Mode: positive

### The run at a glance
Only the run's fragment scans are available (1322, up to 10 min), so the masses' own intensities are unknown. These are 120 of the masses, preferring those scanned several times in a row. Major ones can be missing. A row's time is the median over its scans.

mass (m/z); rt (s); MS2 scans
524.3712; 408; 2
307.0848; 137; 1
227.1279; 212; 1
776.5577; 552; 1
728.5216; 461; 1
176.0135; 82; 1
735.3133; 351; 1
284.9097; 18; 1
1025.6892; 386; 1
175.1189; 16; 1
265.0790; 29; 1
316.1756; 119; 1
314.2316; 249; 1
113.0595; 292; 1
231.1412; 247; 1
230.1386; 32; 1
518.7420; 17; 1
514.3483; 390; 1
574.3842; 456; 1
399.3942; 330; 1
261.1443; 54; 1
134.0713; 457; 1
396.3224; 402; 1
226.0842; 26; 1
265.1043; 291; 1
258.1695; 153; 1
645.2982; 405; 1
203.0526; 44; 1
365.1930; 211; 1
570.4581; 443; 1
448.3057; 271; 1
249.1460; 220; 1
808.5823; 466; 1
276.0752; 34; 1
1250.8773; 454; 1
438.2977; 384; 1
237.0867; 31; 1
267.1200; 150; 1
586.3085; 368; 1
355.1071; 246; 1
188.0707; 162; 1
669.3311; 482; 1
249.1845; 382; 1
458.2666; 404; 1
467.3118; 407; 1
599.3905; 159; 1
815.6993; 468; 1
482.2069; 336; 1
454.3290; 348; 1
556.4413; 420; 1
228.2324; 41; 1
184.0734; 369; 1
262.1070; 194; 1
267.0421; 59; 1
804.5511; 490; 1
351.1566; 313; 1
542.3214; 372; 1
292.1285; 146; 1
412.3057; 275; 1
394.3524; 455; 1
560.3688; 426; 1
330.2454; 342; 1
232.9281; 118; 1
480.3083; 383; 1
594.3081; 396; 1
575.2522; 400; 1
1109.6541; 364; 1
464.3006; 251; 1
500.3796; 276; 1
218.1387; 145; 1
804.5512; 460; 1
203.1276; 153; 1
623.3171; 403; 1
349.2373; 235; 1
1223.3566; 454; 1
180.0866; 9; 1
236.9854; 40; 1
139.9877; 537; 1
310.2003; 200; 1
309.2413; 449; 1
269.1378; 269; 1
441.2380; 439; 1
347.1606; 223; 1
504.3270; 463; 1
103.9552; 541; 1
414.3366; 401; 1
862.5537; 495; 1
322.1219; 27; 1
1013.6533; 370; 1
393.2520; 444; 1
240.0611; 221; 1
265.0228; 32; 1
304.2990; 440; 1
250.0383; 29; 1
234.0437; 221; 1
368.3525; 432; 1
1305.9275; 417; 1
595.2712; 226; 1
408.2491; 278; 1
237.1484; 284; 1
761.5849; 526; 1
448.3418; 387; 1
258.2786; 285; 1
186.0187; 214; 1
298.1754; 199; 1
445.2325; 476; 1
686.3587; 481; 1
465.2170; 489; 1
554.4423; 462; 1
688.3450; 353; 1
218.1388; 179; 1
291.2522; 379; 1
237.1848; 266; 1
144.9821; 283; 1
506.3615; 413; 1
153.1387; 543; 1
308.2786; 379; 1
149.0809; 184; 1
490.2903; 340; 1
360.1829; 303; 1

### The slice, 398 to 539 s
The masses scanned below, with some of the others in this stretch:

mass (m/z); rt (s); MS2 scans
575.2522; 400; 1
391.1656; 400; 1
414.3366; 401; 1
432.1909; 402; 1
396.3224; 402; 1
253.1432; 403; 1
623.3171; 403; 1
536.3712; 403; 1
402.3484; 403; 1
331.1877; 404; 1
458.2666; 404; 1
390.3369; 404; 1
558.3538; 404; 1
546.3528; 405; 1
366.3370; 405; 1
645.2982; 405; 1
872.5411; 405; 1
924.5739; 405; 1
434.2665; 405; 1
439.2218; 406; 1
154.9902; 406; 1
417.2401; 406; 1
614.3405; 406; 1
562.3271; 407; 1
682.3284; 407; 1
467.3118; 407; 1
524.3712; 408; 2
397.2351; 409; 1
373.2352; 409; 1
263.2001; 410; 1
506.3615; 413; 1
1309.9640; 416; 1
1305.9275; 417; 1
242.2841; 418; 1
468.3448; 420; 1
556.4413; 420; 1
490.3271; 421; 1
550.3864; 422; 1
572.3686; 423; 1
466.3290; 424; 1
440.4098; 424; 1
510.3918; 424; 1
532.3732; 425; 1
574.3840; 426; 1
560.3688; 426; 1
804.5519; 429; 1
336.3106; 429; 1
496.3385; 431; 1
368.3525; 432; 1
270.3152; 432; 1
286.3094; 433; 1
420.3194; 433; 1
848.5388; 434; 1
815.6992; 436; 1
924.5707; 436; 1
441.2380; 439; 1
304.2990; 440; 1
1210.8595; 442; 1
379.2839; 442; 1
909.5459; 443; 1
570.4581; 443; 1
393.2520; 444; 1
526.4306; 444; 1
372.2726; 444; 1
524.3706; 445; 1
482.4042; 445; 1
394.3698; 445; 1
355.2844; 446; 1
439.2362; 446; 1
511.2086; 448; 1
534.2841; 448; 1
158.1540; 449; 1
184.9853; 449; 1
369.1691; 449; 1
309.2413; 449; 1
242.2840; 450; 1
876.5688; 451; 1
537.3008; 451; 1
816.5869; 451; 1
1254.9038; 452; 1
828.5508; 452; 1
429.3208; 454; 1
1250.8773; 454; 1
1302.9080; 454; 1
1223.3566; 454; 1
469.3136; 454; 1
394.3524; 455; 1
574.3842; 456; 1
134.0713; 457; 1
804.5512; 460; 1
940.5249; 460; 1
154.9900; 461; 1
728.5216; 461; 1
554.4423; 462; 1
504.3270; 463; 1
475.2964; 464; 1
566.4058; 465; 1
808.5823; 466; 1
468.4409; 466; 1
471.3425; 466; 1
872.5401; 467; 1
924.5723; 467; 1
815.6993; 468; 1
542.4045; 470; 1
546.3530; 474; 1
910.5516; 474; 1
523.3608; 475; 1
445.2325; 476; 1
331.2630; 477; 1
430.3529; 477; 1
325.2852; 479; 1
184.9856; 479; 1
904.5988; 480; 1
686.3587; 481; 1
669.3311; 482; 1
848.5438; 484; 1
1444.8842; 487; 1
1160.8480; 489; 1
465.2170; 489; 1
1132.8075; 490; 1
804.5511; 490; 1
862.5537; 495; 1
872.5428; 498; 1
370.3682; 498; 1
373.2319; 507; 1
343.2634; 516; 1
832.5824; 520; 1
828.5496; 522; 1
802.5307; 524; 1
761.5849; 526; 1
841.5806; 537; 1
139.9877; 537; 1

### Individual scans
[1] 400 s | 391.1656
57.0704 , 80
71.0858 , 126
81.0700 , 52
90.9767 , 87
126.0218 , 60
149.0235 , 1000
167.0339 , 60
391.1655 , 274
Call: Low-mass fragments fit 81.0700 C6H9+, 71.0858 C5H11+, 57.0704 C4H9+. Tentative formulas, best first: C23H23N2O4+ 0.26.

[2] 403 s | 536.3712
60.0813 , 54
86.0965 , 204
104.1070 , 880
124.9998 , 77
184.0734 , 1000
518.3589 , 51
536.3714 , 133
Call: Level 3: LPC 19:1 | C27H54NO7P | [M+H]+.
Annotated peaks:
- 60.0813: C3H10N+
- 86.0965: C5H12N+
- 104.1070: C5H14NO+
- 124.9998: C2H6O4P+
- 184.0734: C5H15NO4P+
- 518.3589: C27H53NO6P+
- 536.3714: C27H55NO7P+ (precursor)

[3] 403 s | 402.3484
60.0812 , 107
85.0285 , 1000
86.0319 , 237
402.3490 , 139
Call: Best ion formula, uncertain: C23H46NO4+. What was isolated is the M+2 isotope of that ion. (p = 0.84)

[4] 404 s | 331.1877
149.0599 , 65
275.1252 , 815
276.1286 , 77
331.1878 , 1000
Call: Best ion formula, uncertain: C18H28NaO4+. A better scan would help confirm this. (p = 0.88).
Annotated peaks:
- 149.0599: C9H9O2+
- 275.1252: C14H20NaO4+
- 331.1878: C18H28NaO4+ (precursor)

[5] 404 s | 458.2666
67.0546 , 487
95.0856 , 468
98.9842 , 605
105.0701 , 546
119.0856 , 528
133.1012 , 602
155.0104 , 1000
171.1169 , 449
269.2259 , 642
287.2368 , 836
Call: Tentative formulas, best first: C23H41NO6P+ 0.80. The first would be C23H40NO6P as [M+H]+. Assuming C23H41NO6P+: fragment formulas: 287.2368 C20H31O+, 269.2259 C20H29+, 171.1169 C13H15+, 155.0104 C3H8O5P+, 133.1012 C10H13+, 119.0856 C9H11+, 105.0701 C8H9+, 98.9842 H4O4P+, 95.0856 C7H11+, 67.0546 C5H7+.

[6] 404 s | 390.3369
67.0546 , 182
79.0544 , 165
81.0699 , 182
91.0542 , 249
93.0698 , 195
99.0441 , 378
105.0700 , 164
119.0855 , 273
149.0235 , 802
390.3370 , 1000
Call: Best ion formula, uncertain: C25H44NO2+. (p = 0.89).
Annotated peaks:
- 67.0546: C5H7+
- 79.0544: C6H7+
- 81.0699: C6H9+
- 91.0542: C7H7+
- 93.0698: C7H9+
- 99.0441: C5H7O2+
- 105.0700: C8H9+
- 119.0855: C9H11+
- 390.3370: C25H44NO2+ (precursor)

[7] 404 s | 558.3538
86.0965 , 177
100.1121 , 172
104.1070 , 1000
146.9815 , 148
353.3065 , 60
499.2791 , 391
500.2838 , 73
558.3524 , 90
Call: Appears at about the same time as scan 2, and together they fit one molecule, C27H54NO7P, as [M+H]+ there and [M+Na]+ here. Tentatively the lipid LPC 19:1 (C27H54NO7P, [M+Na]+). (p = 0.94).
Annotated peaks:
- 86.0965: C5H12N+
- 100.1121: C6H14N+
- 104.1070: C5H14NO+
- 146.9815: C2H5NaO4P+
- 499.2791: C24H45NaO7P+
- 558.3524: C27H54NNaO7P+ (precursor)

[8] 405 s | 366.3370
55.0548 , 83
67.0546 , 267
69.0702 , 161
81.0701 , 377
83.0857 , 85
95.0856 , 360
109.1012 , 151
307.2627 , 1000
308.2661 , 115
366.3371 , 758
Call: Tentatively the lipid FA 18:2 ester of choline (C23H44NO2, [M]+). (p = 0.65).
Annotated peaks:
- 55.0548: C4H7+
- 67.0546: C5H7+
- 69.0702: C5H9+
- 81.0701: C6H9+
- 83.0857: C6H11+
- 95.0856: C7H11+
- 109.1012: C8H13+
- 307.2627: C20H35O2+
- 366.3371: C23H44NO2+ (precursor)

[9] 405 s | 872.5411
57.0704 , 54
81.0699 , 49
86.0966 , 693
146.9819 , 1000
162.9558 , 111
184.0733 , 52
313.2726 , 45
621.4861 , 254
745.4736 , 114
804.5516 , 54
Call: Low-mass fragments fit 86.0966 C5H12N+, 57.0704 C4H9+.

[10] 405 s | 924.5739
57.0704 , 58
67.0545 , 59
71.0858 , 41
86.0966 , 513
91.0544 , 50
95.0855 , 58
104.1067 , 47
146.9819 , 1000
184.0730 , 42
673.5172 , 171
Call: Low-mass fragments fit 95.0855 C7H11+, 91.0544 C7H7+, 86.0966 C5H12N+, 67.0545 C5H7+, 57.0704 C4H9+.

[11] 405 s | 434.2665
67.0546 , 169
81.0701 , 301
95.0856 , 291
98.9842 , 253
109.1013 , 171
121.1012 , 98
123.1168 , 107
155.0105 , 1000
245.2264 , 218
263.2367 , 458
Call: Best ion formula, uncertain: C21H41NO6P+. (p = 0.53).
Ranked candidates for C21H37O6P [M+NH4]+:
- CPA(18:2(9Z,12Z)/0:0), CCCCCC=CCC=CCCCCCCCC(=O)OCC1COP(=O)(O)O1 (0.44)
- not listed (0.56)
Annotated peaks:
- 67.0546: C5H7+
- 81.0701: C6H9+
- 95.0856: C7H11+
- 98.9842: H4O4P+
- 109.1013: C8H13+
- 121.1012: C9H13+
- 123.1168: C9H15+
- 155.0105: C3H8O5P+
- 245.2264: C18H29+
- 263.2367: C18H31O+

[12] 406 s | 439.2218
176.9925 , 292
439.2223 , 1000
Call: Best ion formula, uncertain: C21H37NaO6P+. A better scan would help confirm this. (p = 0.72).
Ranked candidates for C21H37O6P [M+Na]+:
- CPA(18:2(9Z,12Z)/0:0), CCCCCC=CCC=CCCCCCCCC(=O)OCC1COP(=O)(O)O1 (0.21)
- CC=CCC=CCC=CCCCCCCCCC1OCC(COP(=O)(O)O)O1 (0.04)
- not listed (0.75)
Annotated peaks:
- 176.9925: C3H7NaO5P+
- 439.2223: C21H37NaO6P+ (precursor)

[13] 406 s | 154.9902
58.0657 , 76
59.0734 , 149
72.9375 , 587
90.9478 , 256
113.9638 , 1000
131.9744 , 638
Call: Reads as inorganic or metal-containing ion. (p = 0.80)

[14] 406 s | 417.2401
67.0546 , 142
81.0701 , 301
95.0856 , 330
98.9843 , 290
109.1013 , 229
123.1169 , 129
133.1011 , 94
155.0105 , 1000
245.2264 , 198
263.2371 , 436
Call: Best ion formula, uncertain: C21H38O6P+. (p = 0.64).
Ranked candidates for C21H37O6P [M+H]+:
- CPA(18:2(9Z,12Z)/0:0), CCCCCC=CCC=CCCCCCCCC(=O)OCC1COP(=O)(O)O1 (0.43)
- not listed (0.57)
Annotated peaks:
- 67.0546: C5H7+
- 81.0701: C6H9+
- 95.0856: C7H11+
- 98.9843: H4O4P+
- 109.1013: C8H13+
- 123.1169: C9H15+
- 133.1011: C10H13+
- 155.0105: C3H8O5P+
- 245.2264: C18H29+
- 263.2371: C18H31O+

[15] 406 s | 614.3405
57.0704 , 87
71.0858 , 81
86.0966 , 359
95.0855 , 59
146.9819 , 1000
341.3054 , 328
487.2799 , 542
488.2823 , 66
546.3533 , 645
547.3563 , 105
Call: Low-mass fragments fit 95.0855 C7H11+, 86.0966 C5H12N+, 71.0858 C5H11+, 57.0704 C4H9+. Often a marker: 86.0966 (leucine or isoleucine immonium); isomers are possible.

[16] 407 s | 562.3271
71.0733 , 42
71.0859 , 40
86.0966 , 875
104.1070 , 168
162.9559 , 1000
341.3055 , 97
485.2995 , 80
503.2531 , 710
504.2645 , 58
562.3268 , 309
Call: Likely the lipid LPC 18:0 (C26H54NO7P, [M+K]+). (p = 0.78).
Annotated peaks:
- 71.0859: C5H11+
- 86.0966: C5H12N+
- 104.1070: C5H14NO+
- 162.9559: C2H5KO4P+
- 341.3055: C21H41O3+
- 503.2531: C23H45KO7P+
- 562.3268: C26H54KNO7P+ (precursor)

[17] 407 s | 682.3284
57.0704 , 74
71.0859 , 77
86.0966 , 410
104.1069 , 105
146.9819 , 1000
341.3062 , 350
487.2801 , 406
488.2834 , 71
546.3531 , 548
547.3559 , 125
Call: Low-mass fragments fit 104.1069 C5H14NO+, 86.0966 C5H12N+, 71.0859 C5H11+, 57.0704 C4H9+.

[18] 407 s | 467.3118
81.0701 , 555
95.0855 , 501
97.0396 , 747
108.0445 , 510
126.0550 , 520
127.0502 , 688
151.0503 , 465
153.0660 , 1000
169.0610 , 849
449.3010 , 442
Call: Best ion formula, uncertain: C25H43N2O6+. (p = 0.82).
Annotated peaks:
- 81.0701: C6H9+
- 95.0855: C7H11+
- 97.0396: C4H5N2O+
- 108.0445: C6H6NO+
- 126.0550: C6H8NO2+
- 127.0502: C5H7N2O2+
- 151.0503: C7H7N2O2+
- 153.0660: C7H9N2O2+
- 169.0610: C7H9N2O3+
- 449.3010: C25H41N2O5+

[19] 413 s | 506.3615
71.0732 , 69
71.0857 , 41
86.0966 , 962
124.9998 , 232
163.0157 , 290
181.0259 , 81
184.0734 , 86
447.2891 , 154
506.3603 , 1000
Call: Composition C26H53NO6P+; not identified further. (p = 1.00). Class: Glycerophospholipids.
Annotated peaks:
- 71.0857: C5H11+
- 86.0966: C5H12N+
- 124.9998: C2H6O4P+
- 163.0157: C5H8O4P+
- 181.0259: C5H10O5P+
- 184.0734: C5H15NO4P+
- 506.3603: C26H53NO6P+ (precursor)

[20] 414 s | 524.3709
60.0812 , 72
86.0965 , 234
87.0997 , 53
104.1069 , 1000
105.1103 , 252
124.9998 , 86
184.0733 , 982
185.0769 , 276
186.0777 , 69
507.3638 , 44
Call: Elutes with scan 16, and together they fit one molecule, C26H54NO7P, as [M+K]+ there and [M+H]+ here. lysophosphatidylcholine; LPC 18:0; C26H54NO7P; [M+H]+.
Annotated peaks:
- 60.0812: C3H10N+
- 86.0965: C5H12N+
- 104.1069: C5H14NO+
- 124.9998: C2H6O4P+
- 184.0733: C5H15NO4P+

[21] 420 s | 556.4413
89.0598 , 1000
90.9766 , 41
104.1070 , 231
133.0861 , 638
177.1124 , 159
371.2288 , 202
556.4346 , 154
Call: Composition C28H62NO9+; not identified further. (p = 1.00).
Annotated peaks:
- 89.0598: C4H9O2+
- 133.0861: C6H13O3+
- 177.1124: C8H17O4+
- 371.2288: C16H35O9+

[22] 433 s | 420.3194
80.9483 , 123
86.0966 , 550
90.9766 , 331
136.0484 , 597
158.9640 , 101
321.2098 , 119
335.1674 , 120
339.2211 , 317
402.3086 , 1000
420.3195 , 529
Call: C22H43N3NaO3+; most likely C22H43N3O3 as [M+Na]+. No structure assigned. (p = 0.91). Class: Carboxylic acids and derivatives. This ion alone may not settle the call.
Annotated peaks:
- 86.0966: C5H12N+
- 136.0484: C4H7N3NaO+
- 402.3086: C22H41N3NaO2+
- 420.3195: C22H43N3NaO3+ (precursor)

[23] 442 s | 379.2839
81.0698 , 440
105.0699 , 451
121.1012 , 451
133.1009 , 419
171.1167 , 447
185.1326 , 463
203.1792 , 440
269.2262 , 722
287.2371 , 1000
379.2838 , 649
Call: C23H39O4+; most likely C23H38O4 as [M+H]+. No structure assigned. (p = 1.00).
Annotated peaks:
- 81.0698: C6H9+
- 105.0699: C8H9+
- 121.1012: C9H13+
- 133.1009: C10H13+
- 171.1167: C13H15+
- 185.1326: C14H17+
- 203.1792: C15H23+
- 269.2262: C20H29+
- 287.2371: C20H31O+
- 379.2838: C23H39O4+ (precursor)

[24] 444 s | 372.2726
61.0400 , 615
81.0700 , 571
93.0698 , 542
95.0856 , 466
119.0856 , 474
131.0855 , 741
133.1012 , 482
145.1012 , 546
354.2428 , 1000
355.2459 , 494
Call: Low-mass fragments fit 145.1012 C11H13+, 133.1012 C10H13+, 131.0855 C10H11+, 119.0856 C9H11+, 95.0856 C7H11+, 93.0698 C7H9+, 81.0700 C6H9+.

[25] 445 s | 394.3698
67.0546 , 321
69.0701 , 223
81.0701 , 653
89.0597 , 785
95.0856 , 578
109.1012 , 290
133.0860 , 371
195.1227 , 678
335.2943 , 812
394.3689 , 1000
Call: Low-mass fragments fit 133.0860 C6H13O3+, 109.1012 C8H13+, 95.0856 C7H11+, 89.0597 C4H9O2+, 81.0701 C6H9+, 69.0701 C5H9+, 67.0546 C5H7+. Often a marker: 133.0860 (polyethylene glycol unit), 89.0597 (polyethylene glycol unit); isomers are possible.

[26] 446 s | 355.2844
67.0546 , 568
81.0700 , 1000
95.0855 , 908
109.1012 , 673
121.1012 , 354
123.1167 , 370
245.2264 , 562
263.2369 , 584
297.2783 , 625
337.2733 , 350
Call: Composition C21H39O4+; not identified further. (p = 1.00).
Annotated peaks:
- 67.0546: C5H7+
- 81.0700: C6H9+
- 95.0855: C7H11+
- 109.1012: C8H13+
- 121.1012: C9H13+
- 123.1167: C9H15+
- 245.2264: C18H29+
- 263.2369: C18H31O+
- 297.2783: C19H37O2+
- 337.2733: C21H37O3+

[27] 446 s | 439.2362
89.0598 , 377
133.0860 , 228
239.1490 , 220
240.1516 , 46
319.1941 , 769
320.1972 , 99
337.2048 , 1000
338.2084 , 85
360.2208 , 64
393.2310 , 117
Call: Losses from the precursor: CH2O2 to 393.2310. Low-mass fragments fit 133.0860 C6H13O3+, 89.0598 C4H9O2+. Often a marker: 133.0860 (polyethylene glycol unit), 89.0598 (polyethylene glycol unit); isomers are possible. Tentative formulas, best first: C20H39O8S+ 0.13.

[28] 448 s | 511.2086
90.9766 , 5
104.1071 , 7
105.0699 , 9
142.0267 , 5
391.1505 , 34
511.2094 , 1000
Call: Best ion formula, uncertain: C30H32NaO6+. (p = 0.63).
Annotated peaks:
- 105.0699: C8H9+
- 142.0267: C6H6O4+•
- 391.1505: C22H24NaO5+
- 511.2094: C30H32NaO6+ (precursor)

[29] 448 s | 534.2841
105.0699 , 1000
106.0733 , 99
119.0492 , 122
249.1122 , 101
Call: Low-mass fragments fit 105.0699 C8H9+. Tentative formulas, best first: C24H44N3O8S+ 0.11.

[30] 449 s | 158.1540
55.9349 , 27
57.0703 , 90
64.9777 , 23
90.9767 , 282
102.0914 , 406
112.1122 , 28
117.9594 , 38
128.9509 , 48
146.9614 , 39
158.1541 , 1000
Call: C9H20NO+; most likely C9H19NO as [M+H]+. No structure assigned. (p = 0.88).
Annotated peaks:
- 57.0703: C4H9+
- 102.0914: C5H12NO+
- 112.1122: C7H14N+
- 158.1541: C9H20NO+ (precursor)

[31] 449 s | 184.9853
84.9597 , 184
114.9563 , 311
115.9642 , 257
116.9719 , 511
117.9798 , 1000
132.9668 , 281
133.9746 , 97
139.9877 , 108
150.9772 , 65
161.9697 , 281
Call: Reads as inorganic or metal-containing ion. (p = 0.80)

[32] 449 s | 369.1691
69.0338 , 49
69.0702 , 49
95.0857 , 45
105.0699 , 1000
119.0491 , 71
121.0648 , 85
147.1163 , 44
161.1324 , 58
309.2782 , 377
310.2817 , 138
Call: C22H25O5+; most likely C22H24O5 as [M+H]+. No structure assigned. (p = 0.78).
Ranked candidates:
- Cc1ccccc1C1OC2COC(c3ccccc3C)OC2C(C(O)CO)O1 as [M+H-H2O]+ (0.08)
- Cc1ccc(C2OCC3OCC4OC(c5ccc(C)cc5)OC4C3O2)cc1 as [M+H]+ (in silico) (0.07)
- Cc1ccc(C2OCC3OC4COC(c5ccc(C)cc5)OC4C3O2)cc1 as [M+H]+ (in silico) (0.06)
- not listed (0.79)
Annotated peaks:
- 69.0338: C4H5O+
- 69.0702: C5H9+
- 95.0857: C7H11+
- 105.0699: C8H9+
- 119.0491: C8H7O+
- 121.0648: C8H9O+
- 147.1163: C11H15+
- 161.1324: C12H17+

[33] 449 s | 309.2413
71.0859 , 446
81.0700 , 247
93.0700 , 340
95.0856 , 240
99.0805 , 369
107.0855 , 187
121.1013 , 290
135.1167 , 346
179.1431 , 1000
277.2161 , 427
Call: Tentatively the lipid FA 18:3;O methyl ester (C19H32O3, [M+H]+). (p = 0.65).
Annotated peaks:
- 71.0859: C5H11+
- 81.0700: C6H9+
- 93.0700: C7H9+
- 95.0856: C7H11+
- 99.0805: C6H11O+
- 107.0855: C8H11+
- 121.1013: C9H13+
- 135.1167: C10H15+
- 179.1431: C12H19O+
- 277.2161: C18H29O2+

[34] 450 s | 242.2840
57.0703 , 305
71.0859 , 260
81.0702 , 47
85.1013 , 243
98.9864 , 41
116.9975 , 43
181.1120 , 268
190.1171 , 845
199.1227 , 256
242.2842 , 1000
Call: Composition C16H36N+; not identified further.

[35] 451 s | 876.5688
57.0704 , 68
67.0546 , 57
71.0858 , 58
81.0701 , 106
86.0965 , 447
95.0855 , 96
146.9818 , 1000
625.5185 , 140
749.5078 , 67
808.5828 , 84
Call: Low-mass fragments fit 95.0855 C7H11+, 86.0965 C5H12N+, 81.0701 C6H9+, 71.0858 C5H11+, 67.0546 C5H7+, 57.0704 C4H9+.

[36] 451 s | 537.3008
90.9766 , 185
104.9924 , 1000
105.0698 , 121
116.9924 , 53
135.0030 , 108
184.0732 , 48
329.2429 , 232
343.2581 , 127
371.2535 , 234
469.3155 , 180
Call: Low-mass fragments fit 105.0698 C8H9+. Tentative formulas, best first: C26H50O7PS+ 0.85. The first would be C26H49O7PS as [M+H]+.

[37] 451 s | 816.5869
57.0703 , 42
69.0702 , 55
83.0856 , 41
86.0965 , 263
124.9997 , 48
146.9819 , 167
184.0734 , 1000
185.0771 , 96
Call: Best ion formula, uncertain: C46H84NNaO7P+. (p = 0.57). Class: Glycerophospholipids.
Annotated peaks:
- 57.0703: C4H9+
- 69.0702: C5H9+
- 83.0856: C6H11+
- 86.0965: C5H12N+
- 146.9819: C2H5NaO4P+

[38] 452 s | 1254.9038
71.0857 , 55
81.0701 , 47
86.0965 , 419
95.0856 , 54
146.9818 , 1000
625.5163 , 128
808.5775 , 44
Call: Low-mass fragments fit 95.0856 C7H11+, 86.0965 C5H12N+, 71.0857 C5H11+.

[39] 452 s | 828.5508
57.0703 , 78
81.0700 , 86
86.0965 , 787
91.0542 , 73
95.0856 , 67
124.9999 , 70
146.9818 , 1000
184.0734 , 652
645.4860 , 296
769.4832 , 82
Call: C46H80NNaO8P+; most likely C46H80NO8P as [M+Na]+. No structure assigned. (p = 0.85).
Annotated peaks:
- 57.0703: C4H9+
- 81.0700: C6H9+
- 86.0965: C5H12N+
- 91.0542: C7H7+
- 95.0856: C7H11+
- 146.9818: C2H5NaO4P+

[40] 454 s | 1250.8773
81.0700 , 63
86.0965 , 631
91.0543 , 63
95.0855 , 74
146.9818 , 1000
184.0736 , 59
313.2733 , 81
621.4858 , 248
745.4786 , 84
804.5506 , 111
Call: Low-mass fragments fit 95.0855 C7H11+, 91.0543 C7H7+, 86.0965 C5H12N+, 81.0700 C6H9+.

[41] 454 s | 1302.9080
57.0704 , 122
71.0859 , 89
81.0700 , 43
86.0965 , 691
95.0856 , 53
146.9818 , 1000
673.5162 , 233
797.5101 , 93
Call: Low-mass fragments fit 95.0856 C7H11+, 86.0965 C5H12N+, 71.0859 C5H11+, 57.0704 C4H9+.

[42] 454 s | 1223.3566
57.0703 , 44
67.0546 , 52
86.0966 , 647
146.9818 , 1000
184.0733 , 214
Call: Low-mass fragments fit 86.0966 C5H12N+, 67.0546 C5H7+.

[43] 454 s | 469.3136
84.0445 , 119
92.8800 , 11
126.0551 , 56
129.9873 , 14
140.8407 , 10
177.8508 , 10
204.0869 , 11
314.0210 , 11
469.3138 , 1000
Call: Composition C24H46NaO7+; not identified further. This ion alone may not settle the call.

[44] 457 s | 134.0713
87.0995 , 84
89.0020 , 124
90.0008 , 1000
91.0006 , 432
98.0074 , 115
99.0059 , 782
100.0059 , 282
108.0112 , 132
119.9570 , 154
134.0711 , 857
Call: Best ion formula, uncertain: C7H8N3+. A better scan would help confirm this. Much of the strong signal is not assigned to this ion.

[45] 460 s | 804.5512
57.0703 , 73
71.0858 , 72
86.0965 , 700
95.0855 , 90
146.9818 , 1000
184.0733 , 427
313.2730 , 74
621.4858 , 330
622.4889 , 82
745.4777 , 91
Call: C44H80NNaO8P+; most likely C44H80NO8P as [M+Na]+. No structure assigned. (p = 0.75). Class: Glycerophospholipids.
Annotated peaks:
- 57.0703: C4H9+
- 71.0858: C5H11+
- 86.0965: C5H12N+
- 95.0855: C7H11+
- 146.9818: C2H5NaO4P+
- 313.2730: C19H37O3+
- 745.4777: C41H71NaO8P+

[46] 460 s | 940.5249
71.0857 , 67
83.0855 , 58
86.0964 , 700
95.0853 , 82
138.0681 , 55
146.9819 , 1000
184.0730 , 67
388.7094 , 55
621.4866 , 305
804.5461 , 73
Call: Low-mass fragments fit 95.0853 C7H11+, 86.0964 C5H12N+, 83.0855 C6H11+, 71.0857 C5H11+.

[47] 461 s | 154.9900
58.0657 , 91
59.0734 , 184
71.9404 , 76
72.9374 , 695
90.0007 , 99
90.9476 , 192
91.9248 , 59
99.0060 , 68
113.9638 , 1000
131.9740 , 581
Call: Reads as inorganic or metal-containing ion. (p = 0.80)

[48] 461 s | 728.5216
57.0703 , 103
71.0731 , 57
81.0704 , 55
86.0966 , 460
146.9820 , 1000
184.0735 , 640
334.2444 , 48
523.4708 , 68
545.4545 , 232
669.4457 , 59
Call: C38H76NNaO8P+; most likely C38H76NO8P as [M+Na]+. No structure assigned. (p = 0.78).
Annotated peaks:
- 57.0703: C4H9+
- 81.0704: C6H9+
- 86.0966: C5H12N+
- 146.9820: C2H5NaO4P+
- 669.4457: C35H67NaO8P+

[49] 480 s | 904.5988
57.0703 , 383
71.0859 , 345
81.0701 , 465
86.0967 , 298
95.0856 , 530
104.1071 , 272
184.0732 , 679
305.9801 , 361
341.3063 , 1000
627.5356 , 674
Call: Low-mass fragments fit 104.1071 C5H14NO+, 95.0856 C7H11+, 86.0967 C5H12N+, 81.0701 C6H9+, 71.0859 C5H11+, 57.0703 C4H9+. Often a marker: 104.1071 (choline); isomers are possible.

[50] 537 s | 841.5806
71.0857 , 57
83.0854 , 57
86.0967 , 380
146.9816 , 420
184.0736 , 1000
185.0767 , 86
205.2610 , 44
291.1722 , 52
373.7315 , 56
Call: Low-mass fragments fit 86.0967 C5H12N+, 83.0854 C6H11+, 71.0857 C5H11+.

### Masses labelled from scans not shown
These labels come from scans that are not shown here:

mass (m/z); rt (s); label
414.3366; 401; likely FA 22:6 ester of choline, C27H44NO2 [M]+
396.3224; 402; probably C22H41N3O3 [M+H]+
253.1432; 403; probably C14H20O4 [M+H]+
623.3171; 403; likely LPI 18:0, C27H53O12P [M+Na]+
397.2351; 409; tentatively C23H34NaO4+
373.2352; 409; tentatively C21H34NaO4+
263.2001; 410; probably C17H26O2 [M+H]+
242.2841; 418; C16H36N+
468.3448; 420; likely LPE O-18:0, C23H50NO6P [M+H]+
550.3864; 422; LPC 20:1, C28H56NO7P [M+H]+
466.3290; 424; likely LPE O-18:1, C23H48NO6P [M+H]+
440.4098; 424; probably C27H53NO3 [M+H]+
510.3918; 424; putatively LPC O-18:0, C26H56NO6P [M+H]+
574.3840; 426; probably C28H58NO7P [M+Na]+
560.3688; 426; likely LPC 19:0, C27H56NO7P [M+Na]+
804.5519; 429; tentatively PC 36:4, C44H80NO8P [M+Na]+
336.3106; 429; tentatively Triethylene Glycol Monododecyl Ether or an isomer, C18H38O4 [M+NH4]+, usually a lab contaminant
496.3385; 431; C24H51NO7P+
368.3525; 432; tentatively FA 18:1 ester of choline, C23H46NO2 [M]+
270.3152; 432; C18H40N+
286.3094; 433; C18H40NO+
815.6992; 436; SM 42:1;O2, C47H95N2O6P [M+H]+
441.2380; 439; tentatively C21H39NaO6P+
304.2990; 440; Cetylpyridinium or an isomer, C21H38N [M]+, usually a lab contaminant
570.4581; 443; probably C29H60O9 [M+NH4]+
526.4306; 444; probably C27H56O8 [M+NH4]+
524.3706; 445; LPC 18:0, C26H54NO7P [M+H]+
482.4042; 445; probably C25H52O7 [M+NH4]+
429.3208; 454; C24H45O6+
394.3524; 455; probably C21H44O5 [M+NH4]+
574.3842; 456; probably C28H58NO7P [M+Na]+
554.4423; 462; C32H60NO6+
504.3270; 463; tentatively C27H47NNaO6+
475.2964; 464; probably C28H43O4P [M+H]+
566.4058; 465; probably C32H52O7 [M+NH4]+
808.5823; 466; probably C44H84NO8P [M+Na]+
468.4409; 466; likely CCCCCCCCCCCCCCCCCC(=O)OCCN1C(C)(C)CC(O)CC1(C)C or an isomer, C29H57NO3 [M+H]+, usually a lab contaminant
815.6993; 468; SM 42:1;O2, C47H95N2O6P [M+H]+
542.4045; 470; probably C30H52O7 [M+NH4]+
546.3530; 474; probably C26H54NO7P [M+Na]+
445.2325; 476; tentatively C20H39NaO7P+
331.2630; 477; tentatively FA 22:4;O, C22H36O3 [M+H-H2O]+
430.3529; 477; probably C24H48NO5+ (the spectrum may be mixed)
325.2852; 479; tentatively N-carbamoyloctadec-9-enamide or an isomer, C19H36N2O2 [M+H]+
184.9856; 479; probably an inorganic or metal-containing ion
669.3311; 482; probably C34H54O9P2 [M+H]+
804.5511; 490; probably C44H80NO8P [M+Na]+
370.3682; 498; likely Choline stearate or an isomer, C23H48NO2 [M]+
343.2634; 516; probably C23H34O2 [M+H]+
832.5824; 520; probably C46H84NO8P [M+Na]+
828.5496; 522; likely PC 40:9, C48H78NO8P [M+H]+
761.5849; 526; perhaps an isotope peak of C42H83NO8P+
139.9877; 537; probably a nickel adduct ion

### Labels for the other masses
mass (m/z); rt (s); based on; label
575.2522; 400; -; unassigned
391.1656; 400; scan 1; unassigned
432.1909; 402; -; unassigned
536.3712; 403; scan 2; LPC 19:1, C27H54NO7P [M+H]+
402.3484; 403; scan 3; perhaps an isotope peak of C23H46NO4+
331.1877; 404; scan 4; tentatively C18H28NaO4+
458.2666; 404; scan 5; unassigned
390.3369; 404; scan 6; tentatively C25H44NO2+
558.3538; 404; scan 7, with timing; probably [M+Na]+ of the molecule that gives 536.3712 (LPC 19:1)
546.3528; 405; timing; probably [M+Na]+ of the molecule that gives 524.3712 (LPC 18:0)
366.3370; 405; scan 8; tentatively FA 18:2 ester of choline, C23H44NO2 [M]+
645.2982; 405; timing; probably [M+2Na-H]+ of the molecule that gives 623.3171 (likely LPI 18:0)
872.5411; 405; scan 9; unassigned
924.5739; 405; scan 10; unassigned
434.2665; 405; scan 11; tentatively C21H41NO6P+
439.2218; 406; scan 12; tentatively C21H37NaO6P+
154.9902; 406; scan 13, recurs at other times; probably an inorganic or metal-containing ion (perhaps background, or a peak's tail)
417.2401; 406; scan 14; tentatively C21H38O6P+
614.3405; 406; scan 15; unassigned
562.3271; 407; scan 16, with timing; probably [M+K]+ of the molecule that gives 524.3712 (LPC 18:0)
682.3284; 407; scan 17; unassigned
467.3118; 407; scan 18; tentatively C25H43N2O6+
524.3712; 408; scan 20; LPC 18:0, C26H54NO7P [M+H]+
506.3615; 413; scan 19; C26H53NO6P+
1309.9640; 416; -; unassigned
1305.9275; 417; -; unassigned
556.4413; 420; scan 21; C28H62NO9+
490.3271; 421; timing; probably [M+Na]+ of the molecule that gives 468.3448 (likely LPE O-18:0)
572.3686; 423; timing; probably [M+Na]+ of the molecule that gives 550.3864 (LPC 20:1)
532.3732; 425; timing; probably [M+Na]+ of the molecule that gives 510.3918 (putatively LPC O-18:0)
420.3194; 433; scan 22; probably C22H43N3O3 [M+Na]+
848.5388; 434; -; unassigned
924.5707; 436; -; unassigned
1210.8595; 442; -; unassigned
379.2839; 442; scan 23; probably C23H38O4 [M+H]+
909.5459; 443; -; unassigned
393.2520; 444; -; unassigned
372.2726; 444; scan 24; unassigned
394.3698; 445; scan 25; unassigned
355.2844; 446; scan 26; C21H39O4+
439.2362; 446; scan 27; unassigned
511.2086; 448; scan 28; tentatively C30H32NaO6+
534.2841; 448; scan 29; unassigned
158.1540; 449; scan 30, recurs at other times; probably C9H19NO [M+H]+ (perhaps background, or a peak's tail)
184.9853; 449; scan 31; probably an inorganic or metal-containing ion
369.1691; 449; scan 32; probably C22H24O5 [M+H]+
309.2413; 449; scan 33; tentatively FA 18:3;O methyl ester, C19H32O3 [M+H]+
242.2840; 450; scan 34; probably C16H36N+
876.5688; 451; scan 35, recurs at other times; unassigned (perhaps background, or a peak's tail)
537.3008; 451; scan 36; unassigned
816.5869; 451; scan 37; tentatively C46H84NNaO7P+
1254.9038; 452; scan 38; unassigned
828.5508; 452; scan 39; probably C46H80NO8P [M+Na]+
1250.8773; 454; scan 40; unassigned
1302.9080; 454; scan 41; unassigned
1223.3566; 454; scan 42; unassigned
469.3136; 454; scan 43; probably C24H46NaO7+
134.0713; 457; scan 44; tentatively C7H8N3+ (the spectrum may be mixed)
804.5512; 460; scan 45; probably C44H80NO8P [M+Na]+
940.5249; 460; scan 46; unassigned
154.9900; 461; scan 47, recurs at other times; probably an inorganic or metal-containing ion (perhaps background, or a peak's tail)
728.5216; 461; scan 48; probably C38H76NO8P [M+Na]+
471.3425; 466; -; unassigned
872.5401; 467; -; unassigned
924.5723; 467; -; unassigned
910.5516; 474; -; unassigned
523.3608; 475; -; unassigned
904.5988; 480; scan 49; unassigned
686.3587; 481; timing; probably [M+NH4]+ of the molecule that gives 669.3311 (C34H54O9P2)
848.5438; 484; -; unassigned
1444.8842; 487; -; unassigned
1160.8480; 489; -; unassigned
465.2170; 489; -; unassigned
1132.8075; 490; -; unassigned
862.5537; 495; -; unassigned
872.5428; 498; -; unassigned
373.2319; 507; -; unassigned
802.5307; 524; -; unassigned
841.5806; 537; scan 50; unassigned

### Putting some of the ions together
- At 403 s, 2 masses probably come from one molecule, likely LPI 18:0 (C27H53O12P): 623.3171 [M+Na]+ and 645.2982 [M+2Na-H]+.
- At 403 s, 2 masses probably come from one molecule, LPC 19:1 (C27H54NO7P): 536.3712 [M+H]+ and 558.3538 [M+Na]+.
- At 408 s, 3 masses probably come from one molecule, LPC 18:0 (C26H54NO7P): 524.3712 [M+H]+, 546.3528 [M+Na]+ and 562.3271 [M+K]+.
- At 420 s, 2 masses probably come from one molecule, likely LPE O-18:0 (C23H50NO6P): 468.3448 [M+H]+ and 490.3271 [M+Na]+.
- At 422 s, 2 masses probably come from one molecule, LPC 20:1 (C28H56NO7P): 550.3864 [M+H]+ and 572.3686 [M+Na]+.
- At 424 s, 2 masses probably come from one molecule, putatively LPC O-18:0 (C26H56NO6P): 510.3918 [M+H]+ and 532.3732 [M+Na]+.
- At 482 s, 2 masses probably come from one molecule, C34H54O9P2: 669.3311 [M+H]+ and 686.3587 [M+NH4]+.